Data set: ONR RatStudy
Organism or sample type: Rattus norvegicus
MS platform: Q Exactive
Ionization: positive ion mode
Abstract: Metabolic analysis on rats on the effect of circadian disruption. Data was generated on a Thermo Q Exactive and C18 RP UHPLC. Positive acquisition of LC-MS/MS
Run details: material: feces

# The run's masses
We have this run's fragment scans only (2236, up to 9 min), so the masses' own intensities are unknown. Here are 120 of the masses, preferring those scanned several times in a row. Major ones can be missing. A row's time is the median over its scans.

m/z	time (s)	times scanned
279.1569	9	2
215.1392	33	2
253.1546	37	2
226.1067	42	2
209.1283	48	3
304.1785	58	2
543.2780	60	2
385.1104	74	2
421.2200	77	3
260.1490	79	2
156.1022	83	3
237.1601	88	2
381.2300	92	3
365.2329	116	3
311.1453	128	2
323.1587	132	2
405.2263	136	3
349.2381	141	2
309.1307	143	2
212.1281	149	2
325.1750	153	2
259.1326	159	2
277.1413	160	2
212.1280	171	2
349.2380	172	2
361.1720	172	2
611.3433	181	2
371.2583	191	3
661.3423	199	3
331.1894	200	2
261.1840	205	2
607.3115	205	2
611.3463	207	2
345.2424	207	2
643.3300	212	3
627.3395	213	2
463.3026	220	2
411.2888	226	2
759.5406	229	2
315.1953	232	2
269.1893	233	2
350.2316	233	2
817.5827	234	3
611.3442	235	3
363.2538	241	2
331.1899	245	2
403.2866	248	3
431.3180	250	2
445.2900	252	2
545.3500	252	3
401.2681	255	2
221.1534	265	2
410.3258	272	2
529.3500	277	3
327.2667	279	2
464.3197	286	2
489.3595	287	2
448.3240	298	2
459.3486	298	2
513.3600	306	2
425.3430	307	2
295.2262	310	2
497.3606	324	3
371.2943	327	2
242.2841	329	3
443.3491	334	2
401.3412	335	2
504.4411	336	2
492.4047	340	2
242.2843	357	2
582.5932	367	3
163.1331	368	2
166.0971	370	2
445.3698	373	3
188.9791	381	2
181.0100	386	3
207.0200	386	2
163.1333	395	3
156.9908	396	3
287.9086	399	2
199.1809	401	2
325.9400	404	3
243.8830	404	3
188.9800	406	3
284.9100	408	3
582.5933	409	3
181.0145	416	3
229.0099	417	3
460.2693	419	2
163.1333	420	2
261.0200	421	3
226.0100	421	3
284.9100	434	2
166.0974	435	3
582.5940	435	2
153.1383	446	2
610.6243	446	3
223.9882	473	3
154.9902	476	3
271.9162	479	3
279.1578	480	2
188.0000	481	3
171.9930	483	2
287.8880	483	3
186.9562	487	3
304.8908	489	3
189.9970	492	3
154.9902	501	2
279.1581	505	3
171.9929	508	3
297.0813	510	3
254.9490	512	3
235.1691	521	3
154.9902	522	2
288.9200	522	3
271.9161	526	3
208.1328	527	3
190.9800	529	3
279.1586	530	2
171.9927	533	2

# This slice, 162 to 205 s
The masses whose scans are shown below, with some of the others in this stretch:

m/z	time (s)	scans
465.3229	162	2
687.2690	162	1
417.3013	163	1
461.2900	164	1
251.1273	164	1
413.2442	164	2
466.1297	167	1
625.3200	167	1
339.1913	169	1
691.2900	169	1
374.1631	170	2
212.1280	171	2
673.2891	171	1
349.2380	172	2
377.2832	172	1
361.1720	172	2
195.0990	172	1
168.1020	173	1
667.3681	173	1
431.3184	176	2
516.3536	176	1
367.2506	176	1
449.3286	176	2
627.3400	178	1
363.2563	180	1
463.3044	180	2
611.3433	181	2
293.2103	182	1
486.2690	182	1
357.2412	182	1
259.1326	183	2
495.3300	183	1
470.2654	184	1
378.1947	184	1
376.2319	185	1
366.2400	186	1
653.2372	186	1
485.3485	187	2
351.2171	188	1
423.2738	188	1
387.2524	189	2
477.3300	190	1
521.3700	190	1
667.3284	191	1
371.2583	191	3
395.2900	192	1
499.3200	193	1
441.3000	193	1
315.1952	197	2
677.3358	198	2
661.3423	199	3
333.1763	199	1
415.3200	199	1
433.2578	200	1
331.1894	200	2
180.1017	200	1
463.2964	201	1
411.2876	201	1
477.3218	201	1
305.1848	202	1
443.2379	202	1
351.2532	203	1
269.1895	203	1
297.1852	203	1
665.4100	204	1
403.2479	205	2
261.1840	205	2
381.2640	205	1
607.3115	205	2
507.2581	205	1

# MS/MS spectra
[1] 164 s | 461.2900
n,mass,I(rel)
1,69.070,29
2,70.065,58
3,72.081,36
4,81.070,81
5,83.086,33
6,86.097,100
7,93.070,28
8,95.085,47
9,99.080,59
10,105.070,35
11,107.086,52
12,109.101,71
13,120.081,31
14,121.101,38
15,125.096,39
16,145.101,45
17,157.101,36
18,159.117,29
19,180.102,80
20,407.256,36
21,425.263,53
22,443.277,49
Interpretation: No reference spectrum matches. Candidate ion formulas, none certain: C28H37N4O2+ 0.24. Low-mass fragments fit 159.117 C12H15+, 157.101 C12H13+, 145.101 C11H13+, 120.081 C8H10N+, 109.101 C8H13+, 107.086 C8H11+, 105.070 C8H9+, 95.085 C7H11+, 93.070 C7H9+, 86.097 C5H12N+, 83.086 C6H11+, 81.070 C6H9+, 72.081 C4H10N+, 70.065 C4H8N+, 69.070 C5H9+.

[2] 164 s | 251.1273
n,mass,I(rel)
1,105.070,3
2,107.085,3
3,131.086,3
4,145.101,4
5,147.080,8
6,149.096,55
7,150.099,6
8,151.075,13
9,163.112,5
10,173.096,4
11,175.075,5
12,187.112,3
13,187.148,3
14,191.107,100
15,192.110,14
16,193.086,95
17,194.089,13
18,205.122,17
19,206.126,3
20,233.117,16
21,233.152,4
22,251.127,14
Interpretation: Ion C14H19O4+, likely [M+H]+ of C14H18O4; structure open. Confidence 0.93.
Peak assignments:
m/z 147.080 C10H11O+
m/z 149.096 C10H13O+
m/z 151.075 C9H11O2+
m/z 163.112 C11H15O+ loss of C3H4O3
m/z 173.096 C12H13O+ loss of C2H6O3
m/z 175.075 C11H11O2+ loss of C3H8O2
m/z 191.107 C12H15O2+ loss of C2H4O2
m/z 193.086 C11H13O3+ loss of C3H6O
m/z 205.122 C13H17O2+ loss of CH2O2
m/z 233.117 C14H17O3+ loss of H2O
m/z 251.127 C14H19O4+ precursor

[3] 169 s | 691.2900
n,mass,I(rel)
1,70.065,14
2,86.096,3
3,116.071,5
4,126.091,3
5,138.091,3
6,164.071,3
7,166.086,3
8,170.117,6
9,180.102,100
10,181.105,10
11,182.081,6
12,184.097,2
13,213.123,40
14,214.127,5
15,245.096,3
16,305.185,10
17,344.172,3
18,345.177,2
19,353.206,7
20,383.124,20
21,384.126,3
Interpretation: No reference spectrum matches. Formula: undetermined. Low-mass fragments fit 70.065 C4H8N+.

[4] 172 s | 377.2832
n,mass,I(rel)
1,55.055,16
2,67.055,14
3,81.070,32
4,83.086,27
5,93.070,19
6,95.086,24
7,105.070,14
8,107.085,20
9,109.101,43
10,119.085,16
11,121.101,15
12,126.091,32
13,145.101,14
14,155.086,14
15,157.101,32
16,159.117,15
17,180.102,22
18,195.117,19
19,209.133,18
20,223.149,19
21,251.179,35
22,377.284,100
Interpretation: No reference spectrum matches. Candidate ion formulas, none certain: C19H41N2O3S+ 0.19. Low-mass fragments fit 159.117 C12H15+, 157.101 C12H13+, 155.086 C12H11+, 145.101 C11H13+, 119.085 C9H11+, 109.101 C8H13+, 107.085 C8H11+, 105.070 C8H9+, 95.086 C7H11+, 93.070 C7H9+, 83.086 C6H11+, 81.070 C6H9+, 67.055 C5H7+, 55.055 C4H7+.

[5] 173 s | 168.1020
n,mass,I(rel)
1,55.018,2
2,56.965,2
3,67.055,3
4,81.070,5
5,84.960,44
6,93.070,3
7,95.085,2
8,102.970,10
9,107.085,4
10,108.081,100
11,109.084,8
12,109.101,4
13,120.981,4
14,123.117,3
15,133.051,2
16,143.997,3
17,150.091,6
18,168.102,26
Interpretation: Ion C9H14NO2+, likely [M+H]+ of C9H13NO2; structure open. Confidence 0.96.
Peak assignments:
m/z 81.070 C6H9+ loss of C3H5NO2
m/z 107.085 C8H11+ loss of CH3NO2
m/z 108.081 C7H10N+ loss of C2H4O2
m/z 150.091 C9H12NO+ loss of H2O
m/z 168.102 C9H14NO2+ precursor

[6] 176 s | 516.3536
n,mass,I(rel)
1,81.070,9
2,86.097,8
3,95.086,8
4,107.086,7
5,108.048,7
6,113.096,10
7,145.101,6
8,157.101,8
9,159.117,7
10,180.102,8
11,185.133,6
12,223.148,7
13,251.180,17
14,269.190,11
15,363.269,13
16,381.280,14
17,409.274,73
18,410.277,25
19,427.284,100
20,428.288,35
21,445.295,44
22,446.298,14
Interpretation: Ion formula C27H50NO8+; adduct and structure open. Confidence 0.91. Class: Steroids and steroid derivatives.
Peak assignments:
m/z 81.070 C6H9+
m/z 95.086 C7H11+
m/z 107.086 C8H11+
m/z 113.096 C7H13O+
m/z 145.101 C11H13+
m/z 157.101 C12H13+
m/z 159.117 C12H15+
m/z 180.102 C10H14NO2+
m/z 185.133 C14H17+
m/z 223.148 C17H19+
m/z 251.180 C19H23+
m/z 269.190 C19H25O+
m/z 381.280 C26H37O2+
m/z 427.284 C27H39O4+
m/z 445.295 C27H41O5+

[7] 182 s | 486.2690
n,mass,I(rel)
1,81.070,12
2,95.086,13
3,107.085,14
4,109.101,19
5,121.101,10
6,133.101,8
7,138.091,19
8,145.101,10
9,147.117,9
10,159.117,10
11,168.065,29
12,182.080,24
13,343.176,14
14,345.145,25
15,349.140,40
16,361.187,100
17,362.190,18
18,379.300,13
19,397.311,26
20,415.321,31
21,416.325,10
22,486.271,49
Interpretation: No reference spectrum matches. Formula: undetermined. Low-mass fragments fit 159.117 C12H15+, 147.117 C11H15+, 145.101 C11H13+, 133.101 C10H13+, 109.101 C8H13+, 107.085 C8H11+, 95.086 C7H11+, 81.070 C6H9+.

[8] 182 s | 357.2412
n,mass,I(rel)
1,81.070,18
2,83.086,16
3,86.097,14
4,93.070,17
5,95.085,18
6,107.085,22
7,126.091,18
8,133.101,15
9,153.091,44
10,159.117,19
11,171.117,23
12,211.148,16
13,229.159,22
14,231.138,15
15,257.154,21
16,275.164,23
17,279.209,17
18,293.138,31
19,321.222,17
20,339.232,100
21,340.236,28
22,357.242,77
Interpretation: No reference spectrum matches. Formula: undetermined. Precursor loses H2O to 339.232. Low-mass fragments fit 171.117 C13H15+, 159.117 C12H15+, 133.101 C10H13+, 107.085 C8H11+, 95.085 C7H11+, 93.070 C7H9+, 86.097 C5H12N+, 83.086 C6H11+, 81.070 C6H9+.

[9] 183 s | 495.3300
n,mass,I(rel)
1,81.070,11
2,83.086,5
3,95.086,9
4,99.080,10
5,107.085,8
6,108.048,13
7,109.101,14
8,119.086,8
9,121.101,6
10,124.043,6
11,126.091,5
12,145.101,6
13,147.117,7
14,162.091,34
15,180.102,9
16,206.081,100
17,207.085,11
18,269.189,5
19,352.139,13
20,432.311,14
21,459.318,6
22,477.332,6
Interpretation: Best ion formula, uncertain: C28H47O7+. Some main peaks are unassigned, so the spectrum may be mixed.

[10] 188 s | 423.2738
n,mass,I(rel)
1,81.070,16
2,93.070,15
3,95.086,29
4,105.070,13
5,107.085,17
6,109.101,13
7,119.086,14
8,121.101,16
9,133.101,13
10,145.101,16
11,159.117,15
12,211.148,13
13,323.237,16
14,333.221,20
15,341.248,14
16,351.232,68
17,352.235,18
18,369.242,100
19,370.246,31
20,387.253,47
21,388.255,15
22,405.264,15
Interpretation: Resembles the [M+H]+ spectrum of a known compound (CC(CCC(=O)O)C1CCC2C3C(=O)C(O)C4CC(O)CCC4(C)C3CCC12C, m/z 407.2792); the precursor differs by +O. (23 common, 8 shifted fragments) So [M+H]+ of C24H38O6. The link is tentative.
Peak assignments:
m/z 81.070 C6H9+
m/z 93.070 C7H9+
m/z 95.086 C7H11+
m/z 105.070 C8H9+
m/z 107.085 C8H11+
m/z 109.101 C8H13+
m/z 119.086 C9H11+
m/z 133.101 C10H13+
m/z 145.101 C11H13+
m/z 159.117 C12H15+
m/z 211.148 C16H19+
m/z 323.237 C23H31O+
m/z 333.221 C24H29O+
m/z 341.248 C23H33O2+
m/z 351.232 C24H31O2+
m/z 369.242 C24H33O3+ loss of 3 H2O
m/z 387.253 C24H35O4+ loss of 2 H2O
m/z 405.264 C24H37O5+ loss of H2O

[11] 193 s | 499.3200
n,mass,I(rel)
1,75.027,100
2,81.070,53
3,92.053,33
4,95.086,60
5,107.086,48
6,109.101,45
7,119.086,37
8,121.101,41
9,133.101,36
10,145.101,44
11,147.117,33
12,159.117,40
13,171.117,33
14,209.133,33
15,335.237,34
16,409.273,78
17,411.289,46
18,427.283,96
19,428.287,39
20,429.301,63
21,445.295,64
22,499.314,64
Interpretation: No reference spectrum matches. Formula: undetermined. Low-mass fragments fit 171.117 C13H15+, 159.117 C12H15+, 147.117 C11H15+, 145.101 C11H13+, 133.101 C10H13+, 119.086 C9H11+, 109.101 C8H13+, 107.086 C8H11+, 95.086 C7H11+, 81.070 C6H9+.

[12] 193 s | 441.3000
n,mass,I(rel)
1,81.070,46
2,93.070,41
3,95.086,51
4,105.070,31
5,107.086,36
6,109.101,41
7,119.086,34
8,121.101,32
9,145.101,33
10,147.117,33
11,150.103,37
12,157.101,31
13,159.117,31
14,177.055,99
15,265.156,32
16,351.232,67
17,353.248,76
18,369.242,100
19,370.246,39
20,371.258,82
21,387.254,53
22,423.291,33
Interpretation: Best ion formula, uncertain: C28H41O4+. Confidence 0.56.
Peak assignments:
m/z 81.070 C6H9+
m/z 93.070 C7H9+
m/z 95.086 C7H11+
m/z 105.070 C8H9+
m/z 107.086 C8H11+
m/z 109.101 C8H13+
m/z 119.086 C9H11+
m/z 145.101 C11H13+
m/z 147.117 C11H15+
m/z 157.101 C12H13+
m/z 159.117 C12H15+
m/z 177.055 C10H9O3+
m/z 351.232 C24H31O2+ loss of C4H10O2
m/z 353.248 C24H33O2+ loss of C4H8O2
m/z 369.242 C24H33O3+ loss of C4H8O
m/z 371.258 C24H35O3+ loss of C4H6O
m/z 387.254 C24H35O4+ loss of C4H6
m/z 423.291 C28H39O3+ loss of H2O

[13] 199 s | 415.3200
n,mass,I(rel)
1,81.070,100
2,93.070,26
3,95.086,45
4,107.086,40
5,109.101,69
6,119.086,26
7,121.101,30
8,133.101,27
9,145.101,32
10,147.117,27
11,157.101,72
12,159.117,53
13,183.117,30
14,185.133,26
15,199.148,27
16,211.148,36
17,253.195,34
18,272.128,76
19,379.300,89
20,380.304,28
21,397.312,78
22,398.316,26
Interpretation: Ion formula C27H43O3+; adduct and structure open. Confidence 1.00. Class: Steroids and steroid derivatives.
Peak assignments:
m/z 81.070 C6H9+
m/z 93.070 C7H9+
m/z 95.086 C7H11+
m/z 107.086 C8H11+
m/z 109.101 C8H13+
m/z 119.086 C9H11+
m/z 133.101 C10H13+
m/z 145.101 C11H13+
m/z 147.117 C11H15+
m/z 157.101 C12H13+
m/z 159.117 C12H15+
m/z 183.117 C14H15+
m/z 185.133 C14H17+
m/z 199.148 C15H19+
m/z 211.148 C16H19+
m/z 253.195 C19H25+
m/z 379.300 C27H39O+ loss of 2 H2O
m/z 397.312 C27H41O2+ loss of H2O

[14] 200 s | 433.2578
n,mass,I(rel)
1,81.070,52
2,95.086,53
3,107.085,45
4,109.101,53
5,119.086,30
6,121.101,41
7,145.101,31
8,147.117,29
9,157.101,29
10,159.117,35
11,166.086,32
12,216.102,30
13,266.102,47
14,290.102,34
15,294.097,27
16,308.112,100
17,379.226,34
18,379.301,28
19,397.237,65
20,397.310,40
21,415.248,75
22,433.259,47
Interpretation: Ion formula C25H37O6+; adduct and structure open. A better scan would help confirm this. Confidence 0.96.
Peak assignments:
m/z 81.070 C6H9+
m/z 95.086 C7H11+
m/z 107.085 C8H11+
m/z 109.101 C8H13+
m/z 119.086 C9H11+
m/z 145.101 C11H13+
m/z 147.117 C11H15+
m/z 157.101 C12H13+
m/z 159.117 C12H15+
m/z 379.226 C25H31O3+ loss of 3 H2O
m/z 397.237 C25H33O4+ loss of 2 H2O
m/z 415.248 C25H35O5+ loss of H2O
m/z 433.259 C25H37O6+ precursor

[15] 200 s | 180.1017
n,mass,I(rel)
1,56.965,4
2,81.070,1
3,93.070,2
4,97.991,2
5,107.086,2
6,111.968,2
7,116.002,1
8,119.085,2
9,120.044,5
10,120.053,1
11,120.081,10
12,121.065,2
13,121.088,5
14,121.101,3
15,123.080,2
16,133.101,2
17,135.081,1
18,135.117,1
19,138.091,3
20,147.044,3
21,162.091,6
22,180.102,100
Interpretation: Ion C10H14NO2+, likely [M+H]+ of C10H13NO2; structure open. Confidence 0.76.
Peak assignments:
m/z 81.070 C6H9+ loss of C4H5NO2
m/z 93.070 C7H9+ loss of C3H5NO2
m/z 107.086 C8H11+ loss of C2H3NO2
m/z 119.085 C9H11+ loss of CH3NO2
m/z 120.044 C7H6NO+ loss of C3H8O
m/z 120.081 C8H10N+ loss of C2H4O2
m/z 121.065 C8H9O+ loss of C2H5NO
m/z 123.080 C8H11O+ loss of C2H3NO
m/z 135.081 C9H11O+ loss of CH3NO
m/z 138.091 C8H12NO+ loss of C2H2O
m/z 162.091 C10H12NO+ loss of H2O
m/z 180.102 C10H14NO2+ precursor

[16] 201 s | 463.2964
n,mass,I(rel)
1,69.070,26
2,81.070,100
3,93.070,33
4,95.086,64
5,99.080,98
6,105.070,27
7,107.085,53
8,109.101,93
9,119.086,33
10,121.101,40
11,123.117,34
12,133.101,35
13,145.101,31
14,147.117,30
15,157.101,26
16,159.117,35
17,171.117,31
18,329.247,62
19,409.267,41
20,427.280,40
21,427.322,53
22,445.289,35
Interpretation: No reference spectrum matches. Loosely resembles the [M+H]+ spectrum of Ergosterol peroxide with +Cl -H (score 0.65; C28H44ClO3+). Candidate ion formulas, none certain: C27H44O4P+ 0.38; C26H43N2O3S+ 0.09. Precursor loses HCl to 427.322. Low-mass fragments fit 171.117 C13H15+, 159.117 C12H15+, 157.101 C12H13+, 147.117 C11H15+, 145.101 C11H13+, 133.101 C10H13+, 123.117 C9H15+, 119.086 C9H11+, 109.101 C8H13+, 107.085 C8H11+, 105.070 C8H9+, 95.086 C7H11+, 93.070 C7H9+, 81.070 C6H9+, 69.070 C5H9+.

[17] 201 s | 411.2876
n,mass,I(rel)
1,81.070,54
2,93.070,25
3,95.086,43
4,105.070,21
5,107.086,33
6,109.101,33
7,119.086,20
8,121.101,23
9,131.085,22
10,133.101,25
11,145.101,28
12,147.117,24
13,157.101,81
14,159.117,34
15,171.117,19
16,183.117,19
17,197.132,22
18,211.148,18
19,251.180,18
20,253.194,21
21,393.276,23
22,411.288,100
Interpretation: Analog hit: Iloprost | CC#CCC(C)C(O)C=CC1C(O)CC2CC(=CCCCC(=O)O)CC21 | [M+H-H2O]+ | delta +68.0626 | +C5H8. (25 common, 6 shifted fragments) That gives C27H39O3+. The link is tentative.
Peak assignments:
m/z 81.070 C6H9+
m/z 93.070 C7H9+
m/z 95.086 C7H11+
m/z 105.070 C8H9+
m/z 107.086 C8H11+
m/z 109.101 C8H13+
m/z 119.086 C9H11+
m/z 131.085 C10H11+
m/z 133.101 C10H13+
m/z 145.101 C11H13+
m/z 147.117 C11H15+
m/z 157.101 C12H13+
m/z 159.117 C12H15+
m/z 171.117 C13H15+
m/z 183.117 C14H15+
m/z 197.132 C15H17+
m/z 211.148 C16H19+
m/z 251.180 C19H23+
m/z 253.194 C19H25+
m/z 411.288 C27H39O3+ precursor

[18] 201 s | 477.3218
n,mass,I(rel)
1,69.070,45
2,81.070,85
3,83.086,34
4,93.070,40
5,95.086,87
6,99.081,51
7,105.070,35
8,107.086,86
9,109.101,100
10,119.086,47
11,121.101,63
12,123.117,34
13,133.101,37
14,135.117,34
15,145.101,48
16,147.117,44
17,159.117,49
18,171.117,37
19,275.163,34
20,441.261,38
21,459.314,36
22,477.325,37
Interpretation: Ion formula C28H45O6+; adduct and structure open. Confidence 1.00.
Peak assignments:
m/z 69.070 C5H9+
m/z 81.070 C6H9+
m/z 83.086 C6H11+
m/z 93.070 C7H9+
m/z 95.086 C7H11+
m/z 99.081 C6H11O+
m/z 105.070 C8H9+
m/z 107.086 C8H11+
m/z 109.101 C8H13+
m/z 119.086 C9H11+
m/z 123.117 C9H15+
m/z 133.101 C10H13+
m/z 135.117 C10H15+
m/z 145.101 C11H13+
m/z 147.117 C11H15+
m/z 159.117 C12H15+
m/z 171.117 C13H15+
m/z 275.163 C17H23O3+
m/z 477.325 C28H45O6+ precursor

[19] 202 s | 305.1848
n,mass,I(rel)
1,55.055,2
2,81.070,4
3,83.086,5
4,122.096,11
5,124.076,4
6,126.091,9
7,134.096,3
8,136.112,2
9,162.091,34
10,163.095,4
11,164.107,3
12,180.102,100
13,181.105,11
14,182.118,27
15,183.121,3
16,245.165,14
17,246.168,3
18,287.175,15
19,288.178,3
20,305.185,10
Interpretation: The ion is best explained as C17H25N2O3+.
Peak assignments:
m/z 83.086 C6H11+
m/z 122.096 C8H12N+
m/z 126.091 C7H12NO+
m/z 162.091 C10H12NO+
m/z 180.102 C10H14NO2+
m/z 182.118 C10H16NO2+
m/z 245.165 C15H21N2O+ loss of C2H4O2
m/z 287.175 C17H23N2O2+ loss of H2O
m/z 305.185 C17H25N2O3+ precursor

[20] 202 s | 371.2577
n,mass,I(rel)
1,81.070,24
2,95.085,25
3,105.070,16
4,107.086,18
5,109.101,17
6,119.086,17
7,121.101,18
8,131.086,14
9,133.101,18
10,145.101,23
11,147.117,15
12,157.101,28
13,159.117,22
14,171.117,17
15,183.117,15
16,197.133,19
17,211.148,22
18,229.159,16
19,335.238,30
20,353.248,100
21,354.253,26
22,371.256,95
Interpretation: Ion formula C24H35O3+; adduct and structure open. Confidence 1.00.
Peak assignments:
m/z 81.070 C6H9+
m/z 95.085 C7H11+
m/z 105.070 C8H9+
m/z 107.086 C8H11+
m/z 109.101 C8H13+
m/z 119.086 C9H11+
m/z 131.086 C10H11+
m/z 133.101 C10H13+
m/z 145.101 C11H13+
m/z 147.117 C11H15+
m/z 157.101 C12H13+
m/z 159.117 C12H15+
m/z 171.117 C13H15+
m/z 183.117 C14H15+
m/z 197.133 C15H17+
m/z 211.148 C16H19+
m/z 229.159 C16H21O+
m/z 335.238 C24H31O+ loss of 2 H2O
m/z 353.248 C24H33O2+ loss of H2O
m/z 371.256 C24H35O3+ precursor

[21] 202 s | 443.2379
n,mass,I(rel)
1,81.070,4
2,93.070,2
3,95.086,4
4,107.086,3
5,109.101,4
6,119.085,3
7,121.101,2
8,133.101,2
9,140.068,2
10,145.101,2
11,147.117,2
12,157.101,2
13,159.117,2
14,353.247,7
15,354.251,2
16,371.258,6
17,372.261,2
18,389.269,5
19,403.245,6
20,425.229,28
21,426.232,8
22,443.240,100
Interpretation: Ion C24H36NaO6+, likely [M+Na]+ of C24H36O6; structure open. Confidence 0.96.
Peak assignments:
m/z 81.070 C6H9+
m/z 93.070 C7H9+
m/z 95.086 C7H11+
m/z 107.086 C8H11+
m/z 109.101 C8H13+
m/z 119.085 C9H11+
m/z 133.101 C10H13+
m/z 145.101 C11H13+
m/z 147.117 C11H15+
m/z 157.101 C12H13+
m/z 159.117 C12H15+
m/z 425.229 C24H34NaO5+ loss of H2O
m/z 443.240 C24H36NaO6+ precursor

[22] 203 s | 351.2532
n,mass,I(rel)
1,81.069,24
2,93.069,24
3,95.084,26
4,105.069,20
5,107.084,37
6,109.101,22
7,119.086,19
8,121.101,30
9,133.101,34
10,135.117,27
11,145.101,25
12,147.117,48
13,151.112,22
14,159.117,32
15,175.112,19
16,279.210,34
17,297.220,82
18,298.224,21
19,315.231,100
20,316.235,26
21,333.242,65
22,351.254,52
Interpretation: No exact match. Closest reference: aphidicolin, CC1(CO)C(O)CCC2(C)C1CCC1CC3CC12CCC3(O)CO ([M+H-H2O]+ 321.2424), shifted by +30.0106 (+CH2O). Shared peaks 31, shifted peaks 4. That gives C21H35O4+. The link is tentative.
Peak assignments:
m/z 81.069 C6H9+
m/z 109.101 C8H13+
m/z 119.086 C9H11+
m/z 133.101 C10H13+
m/z 135.117 C10H15+
m/z 145.101 C11H13+
m/z 147.117 C11H15+
m/z 151.112 C10H15O+
m/z 159.117 C12H15+
m/z 175.112 C12H15O+
m/z 297.220 C21H29O+ loss of 3 H2O
m/z 315.231 C21H31O2+ loss of 2 H2O
m/z 333.242 C21H33O3+ loss of H2O
m/z 351.254 C21H35O4+ precursor

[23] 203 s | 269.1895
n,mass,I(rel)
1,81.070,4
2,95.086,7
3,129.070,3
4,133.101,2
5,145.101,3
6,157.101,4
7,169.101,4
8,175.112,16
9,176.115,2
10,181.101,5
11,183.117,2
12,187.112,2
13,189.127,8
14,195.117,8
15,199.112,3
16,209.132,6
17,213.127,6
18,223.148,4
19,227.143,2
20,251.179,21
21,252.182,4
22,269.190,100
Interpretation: Ion formula C19H25O+; adduct and structure open. Confidence 1.00.
Peak assignments:
m/z 81.070 C6H9+
m/z 95.086 C7H11+
m/z 129.070 C10H9+
m/z 133.101 C10H13+
m/z 145.101 C11H13+
m/z 157.101 C12H13+
m/z 169.101 C13H13+
m/z 175.112 C12H15O+ loss of C7H10
m/z 181.101 C14H13+ loss of C5H12O
m/z 183.117 C14H15+ loss of C5H10O
m/z 187.112 C13H15O+ loss of C6H10
m/z 189.127 C13H17O+ loss of C6H8
m/z 195.117 C15H15+ loss of C4H10O
m/z 199.112 C14H15O+ loss of C5H10
m/z 209.132 C16H17+ loss of C3H8O
m/z 213.127 C15H17O+ loss of C4H8
m/z 223.148 C17H19+ loss of C2H6O
m/z 227.143 C16H19O+ loss of C3H6
m/z 251.179 C19H23+ loss of H2O
m/z 269.190 C19H25O+ precursor

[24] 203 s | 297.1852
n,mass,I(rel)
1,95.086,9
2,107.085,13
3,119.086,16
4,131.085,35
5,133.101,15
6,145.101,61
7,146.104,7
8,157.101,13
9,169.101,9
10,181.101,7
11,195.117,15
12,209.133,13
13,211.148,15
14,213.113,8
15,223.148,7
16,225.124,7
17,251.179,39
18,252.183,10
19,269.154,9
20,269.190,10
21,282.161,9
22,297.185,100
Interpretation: Ion formula C20H25O2+; adduct and structure open. Confidence 1.00.
Peak assignments:
m/z 95.086 C7H11+
m/z 107.085 C8H11+
m/z 119.086 C9H11+
m/z 131.085 C10H11+
m/z 133.101 C10H13+
m/z 145.101 C11H13+
m/z 157.101 C12H13+
m/z 169.101 C13H13+
m/z 181.101 C14H13+
m/z 195.117 C15H15+
m/z 209.133 C16H17+ loss of C4H8O2
m/z 211.148 C16H19+ loss of C4H6O2
m/z 223.148 C17H19+ loss of C3H6O2
m/z 251.179 C19H23+ loss of CH2O2
m/z 269.154 C18H21O2+ loss of C2H4
m/z 269.190 C19H25O+ loss of CO
m/z 282.161 C19H22O2+•
m/z 297.185 C20H25O2+ precursor

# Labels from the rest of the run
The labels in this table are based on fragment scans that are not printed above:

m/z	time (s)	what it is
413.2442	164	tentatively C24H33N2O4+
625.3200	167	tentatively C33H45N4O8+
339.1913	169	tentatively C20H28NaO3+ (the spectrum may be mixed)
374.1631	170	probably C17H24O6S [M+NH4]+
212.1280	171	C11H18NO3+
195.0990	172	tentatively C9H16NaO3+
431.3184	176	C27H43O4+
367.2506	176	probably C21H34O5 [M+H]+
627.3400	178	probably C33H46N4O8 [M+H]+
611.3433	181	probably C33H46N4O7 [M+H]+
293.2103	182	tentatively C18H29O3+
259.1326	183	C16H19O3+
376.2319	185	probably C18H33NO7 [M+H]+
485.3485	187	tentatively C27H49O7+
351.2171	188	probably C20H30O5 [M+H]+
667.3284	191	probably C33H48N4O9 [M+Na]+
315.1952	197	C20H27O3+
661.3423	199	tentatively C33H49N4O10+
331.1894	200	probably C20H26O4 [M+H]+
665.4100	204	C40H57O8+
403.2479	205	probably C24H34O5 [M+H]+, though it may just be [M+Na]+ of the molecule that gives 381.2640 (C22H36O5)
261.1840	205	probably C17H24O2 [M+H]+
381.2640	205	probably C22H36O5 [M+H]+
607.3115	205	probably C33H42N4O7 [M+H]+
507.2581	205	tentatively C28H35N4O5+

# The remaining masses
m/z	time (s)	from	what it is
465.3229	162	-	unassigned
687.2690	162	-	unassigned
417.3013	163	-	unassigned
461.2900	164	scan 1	unassigned
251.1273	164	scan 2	probably C14H18O4 [M+H]+
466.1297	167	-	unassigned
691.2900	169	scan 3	unassigned
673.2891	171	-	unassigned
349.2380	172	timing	probably [M+H-H2O]+ of the molecule that gives 367.2506 (C21H34O5)
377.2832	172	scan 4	unassigned
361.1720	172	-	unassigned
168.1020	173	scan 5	probably C9H13NO2 [M+H]+
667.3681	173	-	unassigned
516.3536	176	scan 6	C27H50NO8+
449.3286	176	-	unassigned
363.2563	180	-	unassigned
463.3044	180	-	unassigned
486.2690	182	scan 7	unassigned
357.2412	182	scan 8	unassigned
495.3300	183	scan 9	tentatively C28H47O7+ (the spectrum may be mixed)
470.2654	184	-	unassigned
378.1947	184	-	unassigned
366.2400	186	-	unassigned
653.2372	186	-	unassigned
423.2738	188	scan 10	probably C24H38O6 [M+H]+
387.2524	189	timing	probably [M+H-2H2O]+ of the molecule that gives 423.2738 (C24H38O6)
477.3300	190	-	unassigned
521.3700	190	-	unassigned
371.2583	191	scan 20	C24H35O3+
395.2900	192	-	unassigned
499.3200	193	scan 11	unassigned
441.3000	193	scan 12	tentatively C28H41O4+
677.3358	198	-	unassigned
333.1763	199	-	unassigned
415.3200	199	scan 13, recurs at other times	C27H43O3+ (perhaps background, or a peak's tail)
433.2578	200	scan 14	probably C25H37O6+
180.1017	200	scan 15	probably C10H13NO2 [M+H]+
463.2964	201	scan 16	unassigned
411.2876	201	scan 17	C27H39O3+
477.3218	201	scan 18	C28H45O6+
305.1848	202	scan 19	C17H25N2O3+
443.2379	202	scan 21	probably C24H36O6 [M+Na]+
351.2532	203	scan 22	C21H35O4+
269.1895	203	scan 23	C19H25O+
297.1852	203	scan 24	C20H25O2+

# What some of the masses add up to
- At 176 s, 2 masses probably come from one molecule, C21H34O5: 367.2506 [M+H]+ and 349.2380 [M+H-H2O]+.
- At 188 s, 2 masses probably come from one molecule, C24H38O6: 423.2738 [M+H]+ and 387.2524 [M+H-2H2O]+.